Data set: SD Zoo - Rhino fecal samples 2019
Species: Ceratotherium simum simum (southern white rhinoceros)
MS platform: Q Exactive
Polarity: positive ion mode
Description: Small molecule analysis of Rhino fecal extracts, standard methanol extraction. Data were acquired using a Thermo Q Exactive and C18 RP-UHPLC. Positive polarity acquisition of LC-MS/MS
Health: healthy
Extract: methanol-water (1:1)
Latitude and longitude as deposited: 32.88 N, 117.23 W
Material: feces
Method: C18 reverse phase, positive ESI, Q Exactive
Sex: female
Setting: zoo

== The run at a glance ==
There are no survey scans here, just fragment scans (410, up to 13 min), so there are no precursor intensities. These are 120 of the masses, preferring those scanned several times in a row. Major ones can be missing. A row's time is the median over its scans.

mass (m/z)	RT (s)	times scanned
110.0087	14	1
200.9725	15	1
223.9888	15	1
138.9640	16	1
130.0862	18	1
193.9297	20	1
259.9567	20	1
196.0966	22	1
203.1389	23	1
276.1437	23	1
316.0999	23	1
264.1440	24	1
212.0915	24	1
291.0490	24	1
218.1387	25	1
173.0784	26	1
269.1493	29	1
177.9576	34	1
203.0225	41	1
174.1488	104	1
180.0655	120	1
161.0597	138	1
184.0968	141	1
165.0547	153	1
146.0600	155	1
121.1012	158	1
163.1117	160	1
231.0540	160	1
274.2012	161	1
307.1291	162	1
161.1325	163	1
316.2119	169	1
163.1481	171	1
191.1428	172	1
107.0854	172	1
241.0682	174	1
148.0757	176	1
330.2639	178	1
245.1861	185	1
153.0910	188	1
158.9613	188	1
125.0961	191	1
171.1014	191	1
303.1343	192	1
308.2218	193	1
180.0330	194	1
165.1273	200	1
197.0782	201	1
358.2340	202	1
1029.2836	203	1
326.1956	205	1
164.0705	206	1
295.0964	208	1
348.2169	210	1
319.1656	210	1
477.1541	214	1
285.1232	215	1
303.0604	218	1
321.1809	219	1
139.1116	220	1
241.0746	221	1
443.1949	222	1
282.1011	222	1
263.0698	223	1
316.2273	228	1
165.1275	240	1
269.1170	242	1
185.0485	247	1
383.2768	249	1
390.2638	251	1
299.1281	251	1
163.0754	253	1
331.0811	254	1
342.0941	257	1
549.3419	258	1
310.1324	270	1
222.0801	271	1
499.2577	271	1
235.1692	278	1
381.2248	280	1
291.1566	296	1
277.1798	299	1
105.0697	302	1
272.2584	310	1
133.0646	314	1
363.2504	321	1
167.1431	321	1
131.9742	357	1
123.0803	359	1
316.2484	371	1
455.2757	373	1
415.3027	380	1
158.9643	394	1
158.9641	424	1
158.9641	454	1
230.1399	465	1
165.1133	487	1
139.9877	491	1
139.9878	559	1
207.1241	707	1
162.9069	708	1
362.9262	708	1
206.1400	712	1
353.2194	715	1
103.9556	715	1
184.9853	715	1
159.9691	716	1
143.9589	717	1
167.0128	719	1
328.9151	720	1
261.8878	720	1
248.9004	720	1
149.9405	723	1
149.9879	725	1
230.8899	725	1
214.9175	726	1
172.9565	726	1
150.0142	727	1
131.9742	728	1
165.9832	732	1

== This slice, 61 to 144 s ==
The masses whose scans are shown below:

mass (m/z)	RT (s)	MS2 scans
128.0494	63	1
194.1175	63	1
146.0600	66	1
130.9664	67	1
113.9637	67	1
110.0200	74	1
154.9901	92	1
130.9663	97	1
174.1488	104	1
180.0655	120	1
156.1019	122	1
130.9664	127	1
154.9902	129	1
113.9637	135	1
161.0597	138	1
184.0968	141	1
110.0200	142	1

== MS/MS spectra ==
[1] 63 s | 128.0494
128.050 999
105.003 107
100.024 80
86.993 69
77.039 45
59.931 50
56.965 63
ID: Ion formula probably C9H6N+. This ion alone may not settle the call.

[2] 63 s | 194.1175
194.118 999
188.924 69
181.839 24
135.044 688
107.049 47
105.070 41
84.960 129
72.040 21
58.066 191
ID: Ion formula C11H16NO2+; adduct and structure open.
Peak formulas, by exact mass: m/z 194.118 C11H16NO2+ precursor; m/z 135.044 C8H7O2+ (C3H9N lost); m/z 107.049 C7H7O+ (C4H9NO lost); m/z 105.070 C8H9+ (C3H7NO2 lost); m/z 58.066 C3H8N+
Chance of each structure for C11H16NO2 [M]+: (4-carboxyphenyl)methyl-trimethylazanium, C[N+](C)(C)Cc1ccc(C(=O)O)cc1 32%; (3-carboxyphenyl)methyl-trimethylazanium, C[N+](C)(C)Cc1cccc(C(=O)O)c1 5%; something else 63%

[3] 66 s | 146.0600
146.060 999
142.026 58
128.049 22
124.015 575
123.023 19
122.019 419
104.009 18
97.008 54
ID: Ion formula C9H8NO+; adduct and structure open.

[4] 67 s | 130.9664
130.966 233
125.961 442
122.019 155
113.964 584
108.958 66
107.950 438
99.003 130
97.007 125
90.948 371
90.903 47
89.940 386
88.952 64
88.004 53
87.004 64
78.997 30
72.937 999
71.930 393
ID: Likely inorganic or metal-containing ion.

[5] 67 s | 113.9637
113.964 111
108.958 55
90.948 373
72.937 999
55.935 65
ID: Likely inorganic or metal-containing ion.

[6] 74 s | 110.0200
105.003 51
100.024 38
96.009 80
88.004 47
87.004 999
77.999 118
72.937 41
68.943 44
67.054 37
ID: Likely inorganic or metal-containing ion. A better scan would help confirm this.

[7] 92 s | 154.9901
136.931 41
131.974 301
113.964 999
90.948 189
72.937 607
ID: Likely inorganic or metal-containing ion.

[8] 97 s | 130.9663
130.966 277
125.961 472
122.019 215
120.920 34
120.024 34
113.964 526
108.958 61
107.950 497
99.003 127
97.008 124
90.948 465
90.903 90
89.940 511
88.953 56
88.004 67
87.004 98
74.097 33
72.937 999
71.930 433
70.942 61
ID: Likely inorganic or metal-containing ion.

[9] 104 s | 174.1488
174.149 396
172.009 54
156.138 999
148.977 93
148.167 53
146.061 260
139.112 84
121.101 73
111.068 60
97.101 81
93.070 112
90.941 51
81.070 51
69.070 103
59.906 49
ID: Tentatively 9-aminononanoic acid, NCCCCCCCCC(=O)O (C9H19NO2, [M+H]+).
Peak formulas, by exact mass: m/z 174.149 C9H20NO2+ precursor; m/z 156.138 C9H18NO+ (H2O lost); m/z 139.112 C9H15O+ (H2O + NH3 lost); m/z 121.101 C9H13+ (2 H2O + NH3 lost); m/z 97.101 C7H13+ (C2H7NO2 lost); m/z 93.070 C7H9+; m/z 81.070 C6H9+; m/z 69.070 C5H9+
Chance of each structure for C9H19NO2 [M+H]+: 9-aminononanoic acid, NCCCCCCCCC(=O)O 65%; something else 35%

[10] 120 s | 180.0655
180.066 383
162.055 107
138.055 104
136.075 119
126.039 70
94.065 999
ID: C9H9NO3, seen as [M+H]+; assigned to 4-Acetamidobenzoic acid, CC(=O)Nc1ccc(C(=O)O)cc1. Class: Benzene and substituted derivatives.
Peak formulas, by exact mass: m/z 180.066 C9H10NO3+ precursor; m/z 162.055 C9H8NO2+ (H2O lost); m/z 138.055 C7H8NO2+ (C2H2O lost); m/z 136.075 C8H10NO+ (CO2 lost); m/z 94.065 C6H8N+ (C3H2O3 lost)
Chance of each structure for C9H9NO3 [M+H]+: 4-Acetamidobenzoic acid, CC(=O)Nc1ccc(C(=O)O)cc1 91%; something else 9%

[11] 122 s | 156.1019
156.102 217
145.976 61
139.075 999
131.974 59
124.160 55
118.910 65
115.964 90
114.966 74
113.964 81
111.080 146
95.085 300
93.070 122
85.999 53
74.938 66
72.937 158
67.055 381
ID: Ion formula C8H14NO2+; adduct and structure open.
Peak formulas, by exact mass: m/z 156.102 C8H14NO2+ precursor; m/z 139.075 C8H11O2+ (NH3 lost); m/z 111.080 C7H11O+ (CH3NO lost); m/z 95.085 C7H11+ (CH3NO2 lost); m/z 93.070 C7H9+ (CH5NO2 lost); m/z 67.055 C5H7+ (C3H7NO2 lost)

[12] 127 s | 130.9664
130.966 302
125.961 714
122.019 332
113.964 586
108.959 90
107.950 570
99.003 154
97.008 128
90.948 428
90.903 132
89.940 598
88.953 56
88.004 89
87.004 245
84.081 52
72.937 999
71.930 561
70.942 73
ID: Probably not a sample metabolite as such: iron adduct ion, FeC2H5NO2+.

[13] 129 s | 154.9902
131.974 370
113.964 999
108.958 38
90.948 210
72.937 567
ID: Likely inorganic or metal-containing ion.

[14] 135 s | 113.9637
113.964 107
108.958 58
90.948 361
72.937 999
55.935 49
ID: Likely inorganic or metal-containing ion.

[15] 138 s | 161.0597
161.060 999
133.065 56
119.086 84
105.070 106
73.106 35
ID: Ion formula C10H9O2+; adduct and structure open.
Peak formulas, by exact mass: m/z 161.060 C10H9O2+ precursor; m/z 133.065 C9H9O+ (CO lost); m/z 105.070 C8H9+ (C2O2 lost)

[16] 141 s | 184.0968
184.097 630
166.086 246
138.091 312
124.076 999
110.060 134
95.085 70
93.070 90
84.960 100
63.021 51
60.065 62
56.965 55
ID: Likely formula C9H13NO3 ([M+H]+, ion C9H14NO3+).
Peak formulas, by exact mass: m/z 184.097 C9H14NO3+ precursor; m/z 166.086 C9H12NO2+ (H2O lost); m/z 138.091 C8H12NO+ (CH2O2 lost); m/z 124.076 C7H10NO+ (C2H4O2 lost); m/z 110.060 C6H8NO+ (C3H6O2 lost); m/z 95.085 C7H11+ (C2H3NO3 lost); m/z 93.070 C7H9+ (C2H5NO3 lost)
Chance of each structure for C9H13NO3 [M+H]+: CC1(C)OC(=O)C2C(=O)NCCC21 7%; O=C(O)CC12CCCN1C(=O)CC2 (in silico) 4%; something else 89%

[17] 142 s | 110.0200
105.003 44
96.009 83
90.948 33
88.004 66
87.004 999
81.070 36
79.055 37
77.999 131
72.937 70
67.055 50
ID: Likely inorganic or metal-containing ion. A better scan would help confirm this.

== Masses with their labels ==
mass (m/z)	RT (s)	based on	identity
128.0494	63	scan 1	tentatively C9H6N+
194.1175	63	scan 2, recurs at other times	C11H16NO2+ (perhaps background, or a peak's tail)
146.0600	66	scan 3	probably C9H8NO+
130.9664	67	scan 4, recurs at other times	probably an inorganic or metal-containing ion (perhaps background, or a peak's tail)
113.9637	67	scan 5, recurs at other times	probably an inorganic or metal-containing ion (perhaps background, or a peak's tail)
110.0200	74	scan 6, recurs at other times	probably an inorganic or metal-containing ion (perhaps background, or a peak's tail)
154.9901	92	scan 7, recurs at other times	probably an inorganic or metal-containing ion (perhaps background, or a peak's tail)
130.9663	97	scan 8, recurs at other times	probably an inorganic or metal-containing ion (perhaps background, or a peak's tail)
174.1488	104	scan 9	tentatively 9-aminononanoic acid, C9H19NO2 [M+H]+
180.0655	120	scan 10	4-Acetamidobenzoic acid, C9H9NO3 [M+H]+
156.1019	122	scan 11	C8H14NO2+
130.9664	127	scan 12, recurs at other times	probably an iron adduct ion (perhaps background, or a peak's tail)
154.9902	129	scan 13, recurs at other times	probably an inorganic or metal-containing ion (perhaps background, or a peak's tail)
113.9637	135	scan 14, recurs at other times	probably an inorganic or metal-containing ion (perhaps background, or a peak's tail)
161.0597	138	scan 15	C10H9O2+
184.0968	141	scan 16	probably C9H13NO3 [M+H]+
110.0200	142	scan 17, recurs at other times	probably an inorganic or metal-containing ion (perhaps background, or a peak's tail)